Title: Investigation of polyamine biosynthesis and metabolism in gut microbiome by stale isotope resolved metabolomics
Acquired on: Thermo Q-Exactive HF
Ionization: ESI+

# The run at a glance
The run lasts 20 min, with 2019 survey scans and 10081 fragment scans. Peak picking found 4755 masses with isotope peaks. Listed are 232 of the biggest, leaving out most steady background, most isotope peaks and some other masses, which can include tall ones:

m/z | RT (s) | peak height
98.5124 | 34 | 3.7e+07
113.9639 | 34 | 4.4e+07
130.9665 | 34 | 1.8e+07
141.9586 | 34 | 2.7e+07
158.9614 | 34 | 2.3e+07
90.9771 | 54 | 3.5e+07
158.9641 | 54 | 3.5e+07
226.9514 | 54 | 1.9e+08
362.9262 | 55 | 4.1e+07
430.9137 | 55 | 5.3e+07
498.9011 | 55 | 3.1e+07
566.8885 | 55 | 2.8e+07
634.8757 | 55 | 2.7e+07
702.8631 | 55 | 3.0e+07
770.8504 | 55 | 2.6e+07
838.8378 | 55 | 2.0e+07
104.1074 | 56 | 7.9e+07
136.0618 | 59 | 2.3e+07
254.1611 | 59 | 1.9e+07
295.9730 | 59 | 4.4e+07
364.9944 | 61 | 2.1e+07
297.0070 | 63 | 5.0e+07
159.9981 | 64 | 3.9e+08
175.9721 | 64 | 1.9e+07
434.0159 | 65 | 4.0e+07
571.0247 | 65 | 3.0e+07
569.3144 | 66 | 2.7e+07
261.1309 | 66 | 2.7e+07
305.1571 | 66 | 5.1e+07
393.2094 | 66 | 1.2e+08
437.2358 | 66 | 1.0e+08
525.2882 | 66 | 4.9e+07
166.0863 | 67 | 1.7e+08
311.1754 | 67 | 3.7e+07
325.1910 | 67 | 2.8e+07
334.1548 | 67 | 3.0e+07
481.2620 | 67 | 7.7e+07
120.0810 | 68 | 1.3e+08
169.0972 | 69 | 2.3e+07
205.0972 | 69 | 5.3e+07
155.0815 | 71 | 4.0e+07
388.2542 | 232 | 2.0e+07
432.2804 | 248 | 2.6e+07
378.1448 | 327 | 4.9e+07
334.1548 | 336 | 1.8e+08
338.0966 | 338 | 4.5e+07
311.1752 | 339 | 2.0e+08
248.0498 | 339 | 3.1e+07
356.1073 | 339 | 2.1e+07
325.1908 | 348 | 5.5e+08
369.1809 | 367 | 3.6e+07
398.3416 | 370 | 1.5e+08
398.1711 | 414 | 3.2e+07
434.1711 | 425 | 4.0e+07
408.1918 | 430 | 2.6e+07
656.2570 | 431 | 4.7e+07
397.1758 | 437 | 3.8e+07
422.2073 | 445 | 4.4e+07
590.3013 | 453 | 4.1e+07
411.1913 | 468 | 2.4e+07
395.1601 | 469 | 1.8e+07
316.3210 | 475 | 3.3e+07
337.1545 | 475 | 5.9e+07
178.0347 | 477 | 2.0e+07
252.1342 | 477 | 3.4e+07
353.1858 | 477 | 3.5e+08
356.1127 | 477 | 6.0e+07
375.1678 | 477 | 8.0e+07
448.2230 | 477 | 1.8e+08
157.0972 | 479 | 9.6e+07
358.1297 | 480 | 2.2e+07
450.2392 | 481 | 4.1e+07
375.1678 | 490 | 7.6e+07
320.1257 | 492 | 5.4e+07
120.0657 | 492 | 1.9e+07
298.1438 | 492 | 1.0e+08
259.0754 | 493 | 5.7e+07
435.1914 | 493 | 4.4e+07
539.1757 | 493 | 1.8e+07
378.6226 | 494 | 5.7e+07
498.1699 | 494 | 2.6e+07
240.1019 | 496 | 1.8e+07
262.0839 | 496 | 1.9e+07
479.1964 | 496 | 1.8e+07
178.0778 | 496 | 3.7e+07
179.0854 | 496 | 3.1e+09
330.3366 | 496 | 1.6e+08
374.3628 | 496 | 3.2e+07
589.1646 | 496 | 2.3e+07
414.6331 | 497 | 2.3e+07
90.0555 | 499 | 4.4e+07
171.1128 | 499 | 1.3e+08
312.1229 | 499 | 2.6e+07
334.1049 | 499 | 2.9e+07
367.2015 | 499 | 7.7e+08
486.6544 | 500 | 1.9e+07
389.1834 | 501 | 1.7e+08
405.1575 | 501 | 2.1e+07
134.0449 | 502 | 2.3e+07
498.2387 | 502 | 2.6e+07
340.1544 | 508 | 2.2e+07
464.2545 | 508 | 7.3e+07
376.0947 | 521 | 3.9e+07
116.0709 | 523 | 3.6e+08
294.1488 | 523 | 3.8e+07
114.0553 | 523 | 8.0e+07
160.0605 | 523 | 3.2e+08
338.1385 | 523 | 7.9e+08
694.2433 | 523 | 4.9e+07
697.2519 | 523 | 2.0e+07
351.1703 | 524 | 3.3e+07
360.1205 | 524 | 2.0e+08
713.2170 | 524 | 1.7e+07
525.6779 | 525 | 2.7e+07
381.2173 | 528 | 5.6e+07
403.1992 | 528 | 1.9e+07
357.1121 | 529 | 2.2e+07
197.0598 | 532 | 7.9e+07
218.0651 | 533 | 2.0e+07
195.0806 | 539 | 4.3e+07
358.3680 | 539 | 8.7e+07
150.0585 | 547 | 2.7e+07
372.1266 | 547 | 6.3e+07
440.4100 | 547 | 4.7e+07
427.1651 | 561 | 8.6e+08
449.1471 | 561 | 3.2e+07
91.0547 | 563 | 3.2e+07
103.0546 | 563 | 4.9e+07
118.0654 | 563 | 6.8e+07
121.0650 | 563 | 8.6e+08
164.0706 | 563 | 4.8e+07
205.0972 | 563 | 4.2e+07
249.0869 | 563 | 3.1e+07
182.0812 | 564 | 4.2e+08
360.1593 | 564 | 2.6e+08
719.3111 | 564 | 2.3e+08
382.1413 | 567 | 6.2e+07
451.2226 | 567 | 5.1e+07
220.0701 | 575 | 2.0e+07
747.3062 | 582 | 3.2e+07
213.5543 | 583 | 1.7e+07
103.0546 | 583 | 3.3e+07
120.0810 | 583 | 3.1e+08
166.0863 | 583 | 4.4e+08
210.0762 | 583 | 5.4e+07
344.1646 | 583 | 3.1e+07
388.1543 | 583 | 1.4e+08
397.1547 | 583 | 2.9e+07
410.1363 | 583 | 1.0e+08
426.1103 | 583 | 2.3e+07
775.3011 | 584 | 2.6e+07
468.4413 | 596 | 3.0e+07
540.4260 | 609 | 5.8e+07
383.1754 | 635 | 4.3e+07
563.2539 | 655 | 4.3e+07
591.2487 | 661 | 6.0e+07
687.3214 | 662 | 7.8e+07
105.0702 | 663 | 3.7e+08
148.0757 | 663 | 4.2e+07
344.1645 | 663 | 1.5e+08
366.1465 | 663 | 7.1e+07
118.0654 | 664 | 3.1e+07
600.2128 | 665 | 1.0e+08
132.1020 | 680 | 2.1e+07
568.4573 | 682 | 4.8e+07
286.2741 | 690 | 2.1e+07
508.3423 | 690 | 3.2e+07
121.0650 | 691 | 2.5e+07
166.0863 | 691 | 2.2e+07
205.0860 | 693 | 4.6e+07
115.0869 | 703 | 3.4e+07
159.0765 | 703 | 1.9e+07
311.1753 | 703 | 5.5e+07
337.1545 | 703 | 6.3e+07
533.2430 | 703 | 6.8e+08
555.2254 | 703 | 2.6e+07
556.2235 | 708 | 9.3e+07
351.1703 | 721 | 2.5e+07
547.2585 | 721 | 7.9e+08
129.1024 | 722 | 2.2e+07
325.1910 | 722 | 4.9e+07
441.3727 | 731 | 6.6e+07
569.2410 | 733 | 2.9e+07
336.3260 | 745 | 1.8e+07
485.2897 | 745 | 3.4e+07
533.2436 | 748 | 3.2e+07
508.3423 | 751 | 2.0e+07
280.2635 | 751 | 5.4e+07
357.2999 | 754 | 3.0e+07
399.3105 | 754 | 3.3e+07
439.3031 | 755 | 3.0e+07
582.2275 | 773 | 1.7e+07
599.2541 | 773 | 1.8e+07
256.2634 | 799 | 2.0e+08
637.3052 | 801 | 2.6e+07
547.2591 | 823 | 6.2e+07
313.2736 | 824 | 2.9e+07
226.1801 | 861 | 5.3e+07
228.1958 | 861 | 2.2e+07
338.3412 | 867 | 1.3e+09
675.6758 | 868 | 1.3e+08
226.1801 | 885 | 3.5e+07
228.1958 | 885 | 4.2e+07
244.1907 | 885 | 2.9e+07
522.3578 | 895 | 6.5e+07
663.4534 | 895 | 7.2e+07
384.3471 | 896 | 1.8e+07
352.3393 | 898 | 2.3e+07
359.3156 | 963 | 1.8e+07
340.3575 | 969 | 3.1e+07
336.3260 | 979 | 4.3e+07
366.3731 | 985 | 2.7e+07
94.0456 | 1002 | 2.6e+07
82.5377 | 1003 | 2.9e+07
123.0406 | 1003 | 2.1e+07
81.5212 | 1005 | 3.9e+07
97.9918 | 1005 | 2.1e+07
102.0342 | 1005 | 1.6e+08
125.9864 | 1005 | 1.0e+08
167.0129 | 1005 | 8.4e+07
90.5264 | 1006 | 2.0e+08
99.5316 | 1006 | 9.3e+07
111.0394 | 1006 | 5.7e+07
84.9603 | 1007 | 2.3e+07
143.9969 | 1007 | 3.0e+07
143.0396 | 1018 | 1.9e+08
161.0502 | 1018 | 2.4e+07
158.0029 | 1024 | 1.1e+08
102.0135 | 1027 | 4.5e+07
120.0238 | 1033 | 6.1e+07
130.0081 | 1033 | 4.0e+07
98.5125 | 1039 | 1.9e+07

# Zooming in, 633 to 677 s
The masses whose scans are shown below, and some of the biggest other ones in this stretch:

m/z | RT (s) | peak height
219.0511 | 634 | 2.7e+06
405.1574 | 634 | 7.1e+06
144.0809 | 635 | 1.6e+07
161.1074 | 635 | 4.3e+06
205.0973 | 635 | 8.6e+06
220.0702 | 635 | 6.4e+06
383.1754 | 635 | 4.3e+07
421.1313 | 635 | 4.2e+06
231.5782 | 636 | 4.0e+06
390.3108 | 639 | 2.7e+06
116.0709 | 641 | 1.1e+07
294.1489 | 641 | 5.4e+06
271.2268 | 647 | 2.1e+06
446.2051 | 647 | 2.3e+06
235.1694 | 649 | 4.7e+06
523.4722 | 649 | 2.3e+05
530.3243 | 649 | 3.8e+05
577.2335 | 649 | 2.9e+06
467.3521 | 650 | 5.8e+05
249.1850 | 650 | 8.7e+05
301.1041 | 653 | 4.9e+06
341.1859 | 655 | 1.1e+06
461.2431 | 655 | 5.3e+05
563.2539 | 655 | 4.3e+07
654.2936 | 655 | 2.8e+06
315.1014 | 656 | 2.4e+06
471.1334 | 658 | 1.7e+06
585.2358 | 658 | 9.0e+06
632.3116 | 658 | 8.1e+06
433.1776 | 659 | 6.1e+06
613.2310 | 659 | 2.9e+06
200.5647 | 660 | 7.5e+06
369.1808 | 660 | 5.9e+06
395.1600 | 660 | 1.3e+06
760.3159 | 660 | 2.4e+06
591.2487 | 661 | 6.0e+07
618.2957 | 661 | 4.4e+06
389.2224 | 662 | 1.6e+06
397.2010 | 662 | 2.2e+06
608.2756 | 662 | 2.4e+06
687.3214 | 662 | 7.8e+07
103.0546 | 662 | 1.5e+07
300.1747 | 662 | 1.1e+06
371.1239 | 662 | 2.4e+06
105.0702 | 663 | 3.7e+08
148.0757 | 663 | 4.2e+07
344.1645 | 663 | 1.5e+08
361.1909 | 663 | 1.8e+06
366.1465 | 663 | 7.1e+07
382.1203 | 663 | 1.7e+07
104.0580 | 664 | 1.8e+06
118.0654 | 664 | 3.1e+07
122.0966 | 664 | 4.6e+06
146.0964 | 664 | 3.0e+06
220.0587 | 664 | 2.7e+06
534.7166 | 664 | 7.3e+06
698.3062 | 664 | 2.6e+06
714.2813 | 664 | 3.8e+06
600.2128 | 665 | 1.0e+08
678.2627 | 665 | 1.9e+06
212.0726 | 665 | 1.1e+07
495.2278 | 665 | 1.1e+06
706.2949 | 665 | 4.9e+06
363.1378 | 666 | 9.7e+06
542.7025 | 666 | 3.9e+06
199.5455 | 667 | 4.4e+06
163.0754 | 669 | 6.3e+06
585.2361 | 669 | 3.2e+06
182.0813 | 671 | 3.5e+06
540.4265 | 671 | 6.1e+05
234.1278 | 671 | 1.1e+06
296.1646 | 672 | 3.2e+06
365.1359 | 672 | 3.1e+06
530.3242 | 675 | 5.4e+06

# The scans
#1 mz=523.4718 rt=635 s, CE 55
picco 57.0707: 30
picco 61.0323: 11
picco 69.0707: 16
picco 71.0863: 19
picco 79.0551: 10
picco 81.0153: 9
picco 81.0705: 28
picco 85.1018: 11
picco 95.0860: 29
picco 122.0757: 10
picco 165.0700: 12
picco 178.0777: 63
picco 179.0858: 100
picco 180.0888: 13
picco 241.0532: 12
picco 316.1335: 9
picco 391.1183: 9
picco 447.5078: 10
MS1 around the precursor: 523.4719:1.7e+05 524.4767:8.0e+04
Low-mass fragments fit 95.0860 C7H11+, 85.1018 C6H13+, 81.0705 C6H9+. No confident formula. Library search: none.

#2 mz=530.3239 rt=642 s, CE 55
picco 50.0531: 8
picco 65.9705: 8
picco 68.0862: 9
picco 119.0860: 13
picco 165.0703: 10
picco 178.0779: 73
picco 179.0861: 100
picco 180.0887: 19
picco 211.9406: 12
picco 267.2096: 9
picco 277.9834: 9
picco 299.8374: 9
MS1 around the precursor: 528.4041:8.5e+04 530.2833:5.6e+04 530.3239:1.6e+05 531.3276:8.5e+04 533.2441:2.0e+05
Tentative composition C32H45NNaO4+. This ion alone may not settle the call.
Peak formulas, by exact mass: 119.0860 = C9H11+ | 165.0703 = C13H9+ | 178.0779 = C14H10+• | 179.0861 = C14H11+

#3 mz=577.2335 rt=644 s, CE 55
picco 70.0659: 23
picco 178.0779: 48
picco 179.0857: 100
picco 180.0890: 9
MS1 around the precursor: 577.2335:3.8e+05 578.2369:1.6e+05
[M+H]+ of C35H32N2O6; best candidate, uncertain: 2,5-bis(9H-fluoren-9-ylmethoxycarbonylamino)pentanoic acid, O=C(NCCCC(NC(=O)OCC1c2ccccc2-c2ccccc21)C(=O)O)OCC1c2ccccc2-c2ccccc21. Likely class: Fluorenes.
Possible structures for C35H32N2O6 [M+H]+ (probability): 2,5-bis(9H-fluoren-9-ylmethoxycarbonylamino)pentanoic acid, O=C(NCCCC(NC(=O)OCC1c2ccccc2-c2ccccc21)C(=O)O)OCC1c2ccccc2-c2ccccc21 0.68 | NCCCC(C(=O)O)N(C(=O)OCC1c2ccccc2-c2ccccc21)C(=O)OCC1c2ccccc2-c2ccccc21 0.03 | something else 0.29
Peak formulas, by exact mass: 70.0659 = C4H8N+ | 178.0779 = C14H10+• | 179.0857 = C14H11+

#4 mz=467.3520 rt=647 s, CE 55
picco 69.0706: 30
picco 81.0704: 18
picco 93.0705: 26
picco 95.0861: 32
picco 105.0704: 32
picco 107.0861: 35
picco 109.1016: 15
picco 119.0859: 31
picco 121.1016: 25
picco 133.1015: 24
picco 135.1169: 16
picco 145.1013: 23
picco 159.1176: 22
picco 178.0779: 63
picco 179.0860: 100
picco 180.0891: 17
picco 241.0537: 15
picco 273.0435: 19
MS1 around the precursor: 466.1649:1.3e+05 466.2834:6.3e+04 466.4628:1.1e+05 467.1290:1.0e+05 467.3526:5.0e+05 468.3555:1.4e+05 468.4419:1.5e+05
Tentative composition C31H47O3+. This ion alone may not settle the call.
Peak formulas, by exact mass: 69.0706 = C5H9+ | 81.0704 = C6H9+ | 93.0705 = C7H9+ | 95.0861 = C7H11+ | 105.0704 = C8H9+ | 107.0861 = C8H11+ | 109.1016 = C8H13+ | 119.0859 = C9H11+ | 121.1016 = C9H13+ | 133.1015 = C10H13+ | 135.1169 = C10H15+ | 145.1013 = C11H13+ | 159.1176 = C12H15+ | 178.0779 = C14H10+• | 179.0860 = C14H11+

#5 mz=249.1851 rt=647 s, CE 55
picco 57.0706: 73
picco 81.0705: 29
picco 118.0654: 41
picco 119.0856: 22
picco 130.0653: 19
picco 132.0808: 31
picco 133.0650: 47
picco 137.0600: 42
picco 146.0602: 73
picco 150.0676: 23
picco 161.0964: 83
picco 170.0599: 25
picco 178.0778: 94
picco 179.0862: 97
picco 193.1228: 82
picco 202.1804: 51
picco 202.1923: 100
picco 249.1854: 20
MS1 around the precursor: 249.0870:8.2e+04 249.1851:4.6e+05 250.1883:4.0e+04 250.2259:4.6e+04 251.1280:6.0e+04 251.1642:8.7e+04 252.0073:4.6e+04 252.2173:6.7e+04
The ion is C16H25O2+. This scan alone may not settle the call. Much of the strong signal is not assigned to this ion.

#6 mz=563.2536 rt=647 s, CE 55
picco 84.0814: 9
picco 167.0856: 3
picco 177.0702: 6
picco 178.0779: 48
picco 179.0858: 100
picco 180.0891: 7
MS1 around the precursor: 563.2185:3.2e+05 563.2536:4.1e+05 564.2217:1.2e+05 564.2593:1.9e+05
Tentative composition C35H35N2O5+. Likely class: Fluorenes.
Peak formulas, by exact mass: 84.0814 = C5H10N+ | 177.0702 = C14H9+ | 178.0779 = C14H10+• | 179.0858 = C14H11+

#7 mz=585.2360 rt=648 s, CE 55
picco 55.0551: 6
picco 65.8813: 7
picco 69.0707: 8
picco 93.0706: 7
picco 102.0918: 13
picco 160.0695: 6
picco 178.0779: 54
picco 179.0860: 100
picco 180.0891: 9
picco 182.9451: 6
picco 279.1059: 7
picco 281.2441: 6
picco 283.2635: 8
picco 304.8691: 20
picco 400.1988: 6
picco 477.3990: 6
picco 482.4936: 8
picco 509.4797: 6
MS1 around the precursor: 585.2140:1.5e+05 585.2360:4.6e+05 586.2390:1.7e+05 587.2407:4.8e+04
Tentative composition C35H34N2NaO5+. Likely class: Fluorenes. This ion alone may not settle the call.
Peak formulas, by exact mass: 55.0551 = C4H7+ | 69.0707 = C5H9+ | 93.0706 = C7H9+ | 102.0918 = C5H12NO+ | 178.0779 = C14H10+• | 179.0860 = C14H11+

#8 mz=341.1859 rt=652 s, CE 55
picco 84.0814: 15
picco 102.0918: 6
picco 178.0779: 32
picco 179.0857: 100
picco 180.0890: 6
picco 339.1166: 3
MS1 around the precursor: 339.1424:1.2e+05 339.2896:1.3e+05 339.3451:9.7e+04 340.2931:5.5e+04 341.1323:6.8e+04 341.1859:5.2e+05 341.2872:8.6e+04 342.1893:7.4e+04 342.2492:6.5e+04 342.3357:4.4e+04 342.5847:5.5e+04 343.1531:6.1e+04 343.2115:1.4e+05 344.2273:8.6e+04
The ion is C20H25N2O3+. Likely class: Fluorenes.
Possible structures for C20H21NO3 [M+NH4]+ (probability): Fmoc-Prolinol, O=C(OCC1c2ccccc2-c2ccccc21)N1CCCC1CO 0.17 | something else 0.83
Peak formulas, by exact mass: 84.0814 = C5H10N+ | 102.0918 = C5H12NO+ | 178.0779 = C14H10+• | 179.0857 = C14H11+

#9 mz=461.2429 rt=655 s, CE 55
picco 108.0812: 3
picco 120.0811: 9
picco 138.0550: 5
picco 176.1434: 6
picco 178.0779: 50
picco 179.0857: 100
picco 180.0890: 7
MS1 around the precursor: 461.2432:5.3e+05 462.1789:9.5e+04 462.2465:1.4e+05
Tentative composition C28H33N2O4+.
Possible structures for C28H29NO4 [M+NH4]+ (probability): CC(C)(C)c1ccc(CC(NC(=O)OCC2c3ccccc3-c3ccccc32)C(=O)O)cc1 0.13 | something else 0.87
Peak formulas, by exact mass: 120.0811 = C8H10N+ | 138.0550 = C7H8NO2+ | 176.1434 = C12H18N+ | 178.0779 = C14H10+• | 179.0857 = C14H11+

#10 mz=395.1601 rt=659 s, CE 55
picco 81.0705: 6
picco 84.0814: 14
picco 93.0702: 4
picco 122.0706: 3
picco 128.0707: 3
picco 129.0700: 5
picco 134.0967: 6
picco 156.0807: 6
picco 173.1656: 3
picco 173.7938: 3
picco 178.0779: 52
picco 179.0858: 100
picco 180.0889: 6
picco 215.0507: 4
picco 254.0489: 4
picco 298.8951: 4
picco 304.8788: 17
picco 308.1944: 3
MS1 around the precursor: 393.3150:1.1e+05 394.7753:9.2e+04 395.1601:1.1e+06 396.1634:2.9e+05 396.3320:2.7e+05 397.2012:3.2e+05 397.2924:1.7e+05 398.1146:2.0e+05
Ion C22H23N2O5+, likely [M+H]+ of C22H22N2O5; structure open. Likely class: Fluorenes.
Possible structures for C22H22N2O5 [M+H]+ (probability): O=C(NCC(=O)N1CCCC1C(=O)O)OCC1c2ccccc2-c2ccccc21 0.36 | O=C(O)CN(C(=O)CNC(=O)OCC1c2ccccc2-c2ccccc21)C1CC1 0.03 | CN(C(=O)CNC(=O)OCC1c2ccccc2-c2ccccc21)C1(C(=O)O)CC1 0.03 | C=CCN(CC(=O)O)C(=O)CNC(=O)OCC1c2ccccc2-c2ccccc21 0.03 | something else 0.55
Peak formulas, by exact mass: 81.0705 = C6H9+ | 84.0814 = C5H10N+ | 93.0702 = C7H9+ | 129.0700 = C10H9+ | 134.0967 = C9H12N+ | 156.0807 = C11H10N+ | 178.0779 = C14H10+• | 179.0858 = C14H11+

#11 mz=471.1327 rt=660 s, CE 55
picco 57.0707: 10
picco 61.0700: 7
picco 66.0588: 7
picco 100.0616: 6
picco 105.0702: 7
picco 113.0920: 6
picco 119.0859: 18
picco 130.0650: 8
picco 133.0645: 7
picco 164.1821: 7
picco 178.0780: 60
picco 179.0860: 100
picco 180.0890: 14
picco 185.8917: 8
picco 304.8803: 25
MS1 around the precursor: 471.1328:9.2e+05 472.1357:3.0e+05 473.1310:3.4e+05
Low-mass fragments fit 119.0859 C9H11+, 105.0702 C8H9+. No confident formula. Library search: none.

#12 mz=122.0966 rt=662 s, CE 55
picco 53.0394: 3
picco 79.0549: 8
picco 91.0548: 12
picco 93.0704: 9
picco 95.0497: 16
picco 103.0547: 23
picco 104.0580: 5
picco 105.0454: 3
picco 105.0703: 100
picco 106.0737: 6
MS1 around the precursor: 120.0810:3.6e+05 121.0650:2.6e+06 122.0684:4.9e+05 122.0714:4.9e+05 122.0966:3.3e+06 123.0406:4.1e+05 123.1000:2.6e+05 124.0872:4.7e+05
The ion is C8H12N+. Likely class: Organonitrogen compounds.
Peak formulas, by exact mass: 79.0549 = C6H7+ | 91.0548 = C7H7+ | 93.0704 = C7H9+ | 105.0703 = C8H9+

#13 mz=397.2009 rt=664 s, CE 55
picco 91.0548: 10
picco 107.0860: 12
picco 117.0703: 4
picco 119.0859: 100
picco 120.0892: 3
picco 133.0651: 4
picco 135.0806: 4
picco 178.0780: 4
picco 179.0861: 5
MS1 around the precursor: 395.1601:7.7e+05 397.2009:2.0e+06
The ion is C24H29O5+.
Possible structures for C24H30O6 [M+H-H2O]+ (probability): Dimethyldibenzylidene sorbitol, Cc1ccc(C2OC3COC(c4ccc(C)c(C)c4)OC3C(C(O)CO)O2)cc1C 0.21 | Cc1ccc(C)c(C2OC3COC(c4cc(C)ccc4C)OC3C(C(O)CO)O2)c1 0.07 | something else 0.72
Peak formulas, by exact mass: 91.0548 = C7H7+ | 107.0860 = C8H11+ | 119.0859 = C9H11+ | 133.0651 = C9H9O+ | 179.0861 = C14H11+

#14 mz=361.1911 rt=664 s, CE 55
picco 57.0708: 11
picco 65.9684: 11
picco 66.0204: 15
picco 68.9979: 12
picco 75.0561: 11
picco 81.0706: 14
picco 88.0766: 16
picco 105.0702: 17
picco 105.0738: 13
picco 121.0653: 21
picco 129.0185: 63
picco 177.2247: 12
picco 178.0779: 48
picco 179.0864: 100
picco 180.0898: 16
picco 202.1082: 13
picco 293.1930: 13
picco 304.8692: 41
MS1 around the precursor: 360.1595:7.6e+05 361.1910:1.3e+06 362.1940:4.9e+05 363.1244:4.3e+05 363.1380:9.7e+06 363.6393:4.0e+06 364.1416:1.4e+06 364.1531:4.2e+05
Tentative composition C23H25N2O2+. This ion alone may not settle the call.
Peak formulas, by exact mass: 57.0708 = C4H9+ | 68.9979 = C3HO2+ | 75.0561 = C2H7N2O+ | 81.0706 = C6H9+ | 88.0766 = C4H10NO+ | 105.0702 = C8H9+ | 121.0653 = C8H9O+ | 178.0779 = C14H10+• | 179.0864 = C14H11+

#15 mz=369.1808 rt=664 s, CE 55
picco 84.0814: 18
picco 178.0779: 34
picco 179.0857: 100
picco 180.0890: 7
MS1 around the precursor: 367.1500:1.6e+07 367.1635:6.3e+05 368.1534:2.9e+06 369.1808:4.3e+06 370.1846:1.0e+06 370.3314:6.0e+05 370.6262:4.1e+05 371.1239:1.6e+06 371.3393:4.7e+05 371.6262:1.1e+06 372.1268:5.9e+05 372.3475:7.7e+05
Ion C21H25N2O4+, likely [M+H]+ of C21H24N2O4; structure open. Likely class: Fluorenes.
Peak formulas, by exact mass: 84.0814 = C5H10N+ | 178.0779 = C14H10+• | 179.0857 = C14H11+

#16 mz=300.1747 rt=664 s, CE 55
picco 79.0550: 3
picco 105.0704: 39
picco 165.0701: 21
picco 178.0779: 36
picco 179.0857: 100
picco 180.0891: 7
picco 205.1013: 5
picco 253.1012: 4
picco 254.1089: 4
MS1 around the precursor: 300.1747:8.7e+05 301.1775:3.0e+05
The ion is C22H22N+.
Peak formulas, by exact mass: 105.0704 = C8H9+ | 165.0701 = C13H9+ | 178.0779 = C14H10+• | 179.0857 = C14H11+ | 205.1013 = C16H13+

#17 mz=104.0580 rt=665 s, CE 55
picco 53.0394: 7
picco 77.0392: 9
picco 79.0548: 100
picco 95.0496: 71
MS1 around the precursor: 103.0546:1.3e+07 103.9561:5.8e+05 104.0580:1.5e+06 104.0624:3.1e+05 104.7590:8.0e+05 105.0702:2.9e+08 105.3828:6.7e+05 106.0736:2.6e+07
No confident formula. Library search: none. The spectrum may be mixed.

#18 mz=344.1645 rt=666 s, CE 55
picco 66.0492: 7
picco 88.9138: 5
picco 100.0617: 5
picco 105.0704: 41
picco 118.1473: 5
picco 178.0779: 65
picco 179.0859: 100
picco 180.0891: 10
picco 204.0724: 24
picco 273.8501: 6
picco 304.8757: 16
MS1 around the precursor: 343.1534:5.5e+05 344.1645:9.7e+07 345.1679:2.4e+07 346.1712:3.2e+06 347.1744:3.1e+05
Appears at about the same time as scan 14, and the two masses fit one molecule, C23H21NO2, as [M+NH4]+ there and [M+H]+ here. That would make the ion C23H22NO2+.
Peak formulas, by exact mass: 105.0704 = C8H9+ | 178.0779 = C14H10+• | 179.0859 = C14H11+

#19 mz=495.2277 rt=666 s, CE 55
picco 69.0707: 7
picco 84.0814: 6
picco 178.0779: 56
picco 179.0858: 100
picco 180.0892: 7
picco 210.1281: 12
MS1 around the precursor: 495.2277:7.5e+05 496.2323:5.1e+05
The ion is C31H31N2O4+. Likely class: Fluorenes.
Peak formulas, by exact mass: 69.0707 = C5H9+ | 84.0814 = C5H10N+ | 178.0779 = C14H10+• | 179.0858 = C14H11+ | 210.1281 = C15H16N+

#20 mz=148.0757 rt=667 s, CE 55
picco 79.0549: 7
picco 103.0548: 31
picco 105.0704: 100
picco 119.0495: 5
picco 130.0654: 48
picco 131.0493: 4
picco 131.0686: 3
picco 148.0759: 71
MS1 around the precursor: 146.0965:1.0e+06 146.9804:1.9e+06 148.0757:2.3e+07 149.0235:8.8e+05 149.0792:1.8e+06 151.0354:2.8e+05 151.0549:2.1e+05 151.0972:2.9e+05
The ion is C9H10NO+.
Peak formulas, by exact mass: 79.0549 = C6H7+ | 103.0548 = C8H7+ | 105.0704 = C8H9+ | 119.0495 = C8H7O+ | 130.0654 = C9H8N+ | 148.0759 = C9H10NO+ (precursor)

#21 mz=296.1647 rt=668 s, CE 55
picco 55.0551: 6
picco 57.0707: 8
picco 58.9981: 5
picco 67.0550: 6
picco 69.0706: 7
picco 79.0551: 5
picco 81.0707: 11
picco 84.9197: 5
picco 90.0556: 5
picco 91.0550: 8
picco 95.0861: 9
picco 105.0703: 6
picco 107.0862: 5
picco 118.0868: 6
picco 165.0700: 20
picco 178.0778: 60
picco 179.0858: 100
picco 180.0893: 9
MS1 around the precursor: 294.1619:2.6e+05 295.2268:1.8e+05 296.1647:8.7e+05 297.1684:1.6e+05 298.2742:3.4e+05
The ion is C19H22NO2+.
Peak formulas, by exact mass: 55.0551 = C4H7+ | 57.0707 = C4H9+ | 67.0550 = C5H7+ | 69.0706 = C5H9+ | 79.0551 = C6H7+ | 81.0707 = C6H9+ | 90.0556 = C3H8NO2+ | 91.0550 = C7H7+ | 95.0861 = C7H11+ | 105.0703 = C8H9+ | 107.0862 = C8H11+ | 118.0868 = C5H12NO2+ | 165.0700 = C13H9+ | 178.0778 = C14H10+• | 179.0858 = C14H11+

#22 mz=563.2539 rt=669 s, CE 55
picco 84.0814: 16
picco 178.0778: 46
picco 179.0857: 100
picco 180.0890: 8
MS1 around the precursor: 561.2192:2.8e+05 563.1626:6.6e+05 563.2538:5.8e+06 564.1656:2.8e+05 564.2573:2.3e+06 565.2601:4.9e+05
Tentative composition C35H35N2O5+. Likely class: Fluorenes.
Peak formulas, by exact mass: 84.0814 = C5H10N+ | 178.0778 = C14H10+• | 179.0857 = C14H11+

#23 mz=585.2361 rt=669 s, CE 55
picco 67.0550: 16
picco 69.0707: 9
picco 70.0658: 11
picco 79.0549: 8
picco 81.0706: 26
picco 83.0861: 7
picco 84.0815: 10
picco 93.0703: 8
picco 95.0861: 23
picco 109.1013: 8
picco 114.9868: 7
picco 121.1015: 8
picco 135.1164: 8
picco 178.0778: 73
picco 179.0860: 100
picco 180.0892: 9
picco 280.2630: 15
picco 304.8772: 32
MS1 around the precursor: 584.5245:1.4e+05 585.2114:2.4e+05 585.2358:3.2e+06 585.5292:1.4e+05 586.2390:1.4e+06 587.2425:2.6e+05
Tentative composition C35H34N2NaO5+. Likely class: Fluorenes. This ion alone may not settle the call.
Peak formulas, by exact mass: 67.0550 = C5H7+ | 69.0707 = C5H9+ | 70.0658 = C4H8N+ | 79.0549 = C6H7+ | 81.0706 = C6H9+ | 83.0861 = C6H11+ | 84.0815 = C5H10N+ | 93.0703 = C7H9+ | 95.0861 = C7H11+ | 109.1013 = C8H13+ | 121.1015 = C9H13+ | 135.1164 = C10H15+ | 178.0778 = C14H10+• | 179.0860 = C14H11+

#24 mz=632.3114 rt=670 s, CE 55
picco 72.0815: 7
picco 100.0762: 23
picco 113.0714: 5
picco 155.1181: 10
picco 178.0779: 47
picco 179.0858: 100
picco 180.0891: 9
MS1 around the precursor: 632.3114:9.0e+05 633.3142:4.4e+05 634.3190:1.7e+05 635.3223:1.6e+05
Low-mass fragments fit 155.1181 C8H15N2O+, 113.0714 C5H9N2O+, 100.0762 C5H10NO+, 72.0815 C4H10N+. No confident formula. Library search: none.

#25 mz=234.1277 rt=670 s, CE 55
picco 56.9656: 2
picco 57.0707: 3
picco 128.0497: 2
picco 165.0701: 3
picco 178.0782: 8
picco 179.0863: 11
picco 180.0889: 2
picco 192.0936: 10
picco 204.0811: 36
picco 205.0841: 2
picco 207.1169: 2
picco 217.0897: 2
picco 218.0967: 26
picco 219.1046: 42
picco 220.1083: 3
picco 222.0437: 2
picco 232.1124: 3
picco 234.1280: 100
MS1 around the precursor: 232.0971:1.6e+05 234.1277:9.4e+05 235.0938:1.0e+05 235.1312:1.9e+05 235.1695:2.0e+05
The ion is C17H16N+.
Peak formulas, by exact mass: 57.0707 = C4H9+ | 128.0497 = C9H6N+ | 165.0701 = C13H9+ | 178.0782 = C14H10+• | 179.0863 = C14H11+ | 192.0936 = C15H12+• | 204.0811 = C15H10N+ | 207.1169 = C16H15+ | 218.0967 = C16H12N+ | 219.1046 = C16H13N+• | 234.1280 = C17H16N+ (precursor)

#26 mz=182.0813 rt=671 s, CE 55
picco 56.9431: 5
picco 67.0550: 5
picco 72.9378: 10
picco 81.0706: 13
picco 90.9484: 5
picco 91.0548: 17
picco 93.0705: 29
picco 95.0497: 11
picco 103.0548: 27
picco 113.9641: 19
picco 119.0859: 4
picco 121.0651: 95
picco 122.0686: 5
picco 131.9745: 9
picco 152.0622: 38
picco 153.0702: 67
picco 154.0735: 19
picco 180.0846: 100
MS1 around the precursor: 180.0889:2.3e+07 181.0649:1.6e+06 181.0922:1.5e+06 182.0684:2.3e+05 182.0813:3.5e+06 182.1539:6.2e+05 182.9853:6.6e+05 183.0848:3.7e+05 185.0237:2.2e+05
The ion is C9H12NO3+.

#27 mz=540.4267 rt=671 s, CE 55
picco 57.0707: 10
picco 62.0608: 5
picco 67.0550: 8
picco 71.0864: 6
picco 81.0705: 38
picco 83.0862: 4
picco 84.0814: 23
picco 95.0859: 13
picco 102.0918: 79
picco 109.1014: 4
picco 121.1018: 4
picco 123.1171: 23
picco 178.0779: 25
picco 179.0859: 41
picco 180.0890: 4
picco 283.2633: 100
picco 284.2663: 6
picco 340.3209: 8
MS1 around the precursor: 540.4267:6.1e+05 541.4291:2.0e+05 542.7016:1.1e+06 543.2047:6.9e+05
Ion C31H58NO6+, likely [M+H]+ of C31H57NO6; structure open.
Possible structures for C31H57NO6 [M+H]+ (probability): CCCCCCCCCCCCCCCC(=O)OCCN1C(C)(C)CC(OC(=O)CCC(=O)O)CC1(C)C (in silico) 0.18 | something else 0.82
Peak formulas, by exact mass: 57.0707 = C4H9+ | 62.0608 = C2H8NO+ | 67.0550 = C5H7+ | 71.0864 = C5H11+ | 81.0705 = C6H9+ | 84.0814 = C5H10N+ | 95.0859 = C7H11+ | 102.0918 = C5H12NO+ | 123.1171 = C9H15+ | 178.0779 = C14H10+• | 179.0859 = C14H11+ | 283.2633 = C18H35O2+

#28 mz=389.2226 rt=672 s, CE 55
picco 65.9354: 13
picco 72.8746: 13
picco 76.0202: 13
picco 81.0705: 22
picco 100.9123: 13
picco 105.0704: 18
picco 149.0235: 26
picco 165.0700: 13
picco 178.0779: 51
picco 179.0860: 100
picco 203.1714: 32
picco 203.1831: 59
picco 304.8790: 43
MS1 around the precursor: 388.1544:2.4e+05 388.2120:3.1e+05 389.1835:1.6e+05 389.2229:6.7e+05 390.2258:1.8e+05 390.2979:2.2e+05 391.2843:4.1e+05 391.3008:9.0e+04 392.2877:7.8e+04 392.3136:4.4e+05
Tentative composition C25H29N2O2+. Much of the strong signal is not assigned to this ion.

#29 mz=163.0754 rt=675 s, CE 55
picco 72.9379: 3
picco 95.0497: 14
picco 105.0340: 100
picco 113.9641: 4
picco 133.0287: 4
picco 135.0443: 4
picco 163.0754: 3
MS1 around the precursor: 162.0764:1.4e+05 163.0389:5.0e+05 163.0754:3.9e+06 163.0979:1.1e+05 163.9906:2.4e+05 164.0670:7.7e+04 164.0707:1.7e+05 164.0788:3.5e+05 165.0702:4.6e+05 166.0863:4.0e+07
The ion is C10H11O2+.
Peak formulas, by exact mass: 95.0497 = C6H7O+ | 105.0340 = C7H5O+ | 133.0287 = C8H5O2+ | 163.0754 = C10H11O2+ (precursor)

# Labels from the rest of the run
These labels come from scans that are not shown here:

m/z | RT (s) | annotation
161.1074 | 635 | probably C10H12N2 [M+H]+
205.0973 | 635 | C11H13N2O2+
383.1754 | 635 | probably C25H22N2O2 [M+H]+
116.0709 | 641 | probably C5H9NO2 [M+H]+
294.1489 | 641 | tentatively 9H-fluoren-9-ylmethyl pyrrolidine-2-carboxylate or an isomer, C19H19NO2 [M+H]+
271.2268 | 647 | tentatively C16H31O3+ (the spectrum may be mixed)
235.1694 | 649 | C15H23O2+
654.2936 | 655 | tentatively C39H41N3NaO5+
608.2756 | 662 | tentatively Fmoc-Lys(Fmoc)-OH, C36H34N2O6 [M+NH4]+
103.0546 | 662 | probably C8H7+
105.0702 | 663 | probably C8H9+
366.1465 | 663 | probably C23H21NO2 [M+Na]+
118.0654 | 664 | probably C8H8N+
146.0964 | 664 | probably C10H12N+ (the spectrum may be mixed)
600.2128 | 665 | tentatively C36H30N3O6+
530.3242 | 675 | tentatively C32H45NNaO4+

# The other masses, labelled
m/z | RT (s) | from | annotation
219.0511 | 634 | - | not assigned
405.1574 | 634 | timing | probably [M+Na]+ of the molecule that gives 383.1754 (C25H22N2O2)
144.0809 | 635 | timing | probably [M+H-NH3]+ of the molecule that gives 161.1074 (C10H12N2)
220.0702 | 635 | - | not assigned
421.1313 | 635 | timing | probably [M+K]+ of the molecule that gives 383.1754 (C25H22N2O2)
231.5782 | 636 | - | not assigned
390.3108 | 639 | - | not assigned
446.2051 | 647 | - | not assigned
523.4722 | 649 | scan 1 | not assigned
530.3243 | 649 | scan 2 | tentatively C32H45NNaO4+
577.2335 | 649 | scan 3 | tentatively 2,5-bis(9H-fluoren-9-ylmethoxycarbonylamino)pentanoic acid, C35H32N2O6 [M+H]+
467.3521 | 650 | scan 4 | tentatively C31H47O3+
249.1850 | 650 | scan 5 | probably C16H25O2+ (the spectrum may be mixed)
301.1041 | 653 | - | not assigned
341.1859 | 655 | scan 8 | C20H25N2O3+
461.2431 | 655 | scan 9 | tentatively C28H33N2O4+
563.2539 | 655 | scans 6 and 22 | tentatively C35H35N2O5+
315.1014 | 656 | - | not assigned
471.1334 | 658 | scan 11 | not assigned
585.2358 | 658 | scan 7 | tentatively C35H34N2NaO5+
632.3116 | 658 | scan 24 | not assigned
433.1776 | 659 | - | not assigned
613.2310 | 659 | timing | probably [M+Na]+ of the molecule that gives 608.2756 (tentatively Fmoc-Lys(Fmoc)-OH)
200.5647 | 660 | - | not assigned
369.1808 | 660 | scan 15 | probably C21H24N2O4 [M+H]+
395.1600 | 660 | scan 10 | probably C22H22N2O5 [M+H]+
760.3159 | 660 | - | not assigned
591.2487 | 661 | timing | probably [M+H]+ of the molecule that gives 608.2756 (tentatively Fmoc-Lys(Fmoc)-OH)
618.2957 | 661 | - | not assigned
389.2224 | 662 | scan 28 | tentatively C25H29N2O2+ (the spectrum may be mixed)
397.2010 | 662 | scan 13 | C24H29O5+
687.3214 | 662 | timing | probably [2M+H]+ of the molecule that gives 366.1465 (C23H21NO2)
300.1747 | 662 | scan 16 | C22H22N+
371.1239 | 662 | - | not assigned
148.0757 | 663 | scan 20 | C9H10NO+
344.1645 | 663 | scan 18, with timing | probably [M+H]+ of the molecule that gives 366.1465 (C23H21NO2)
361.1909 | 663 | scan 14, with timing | probably [M+NH4]+ of the molecule that gives 366.1465 (C23H21NO2)
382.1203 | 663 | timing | probably [M+K]+ of the molecule that gives 366.1465 (C23H21NO2)
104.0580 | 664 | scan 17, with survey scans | probably an isotope peak of 103.0546
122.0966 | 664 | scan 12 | C8H12N+
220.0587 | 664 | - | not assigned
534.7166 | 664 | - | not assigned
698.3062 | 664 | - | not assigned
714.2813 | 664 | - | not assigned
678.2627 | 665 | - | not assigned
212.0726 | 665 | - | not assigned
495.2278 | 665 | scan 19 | C31H31N2O4+
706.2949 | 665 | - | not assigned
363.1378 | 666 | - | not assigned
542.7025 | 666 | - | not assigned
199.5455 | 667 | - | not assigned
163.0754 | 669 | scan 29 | C10H11O2+
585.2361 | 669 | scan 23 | tentatively C35H34N2NaO5+
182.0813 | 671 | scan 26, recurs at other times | probably C9H12NO3+ (perhaps background, or a peak's tail)
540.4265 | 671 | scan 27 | probably C31H57NO6 [M+H]+
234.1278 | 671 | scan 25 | C17H16N+
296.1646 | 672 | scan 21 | C19H22NO2+
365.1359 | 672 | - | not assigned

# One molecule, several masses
- At 635 s, 3 masses probably come from one molecule, C25H22N2O2: 383.1754 [M+H]+, 405.1574 [M+Na]+ and 421.1313 [M+K]+.
- At 635 s, 2 masses probably come from one molecule, C10H12N2: 161.1074 [M+H]+ and 144.0809 [M+H-NH3]+.
- At 662 s, 3 masses probably come from one molecule, tentatively Fmoc-Lys(Fmoc)-OH (C36H34N2O6): 608.2756 [M+NH4]+, 591.2487 [M+H]+ and 613.2310 [M+Na]+.
- At 663 s, 5 masses probably come from one molecule, C23H21NO2: 366.1465 [M+Na]+, 344.1645 [M+H]+, 361.1909 [M+NH4]+, 382.1203 [M+K]+ and 687.3214 [2M+H]+.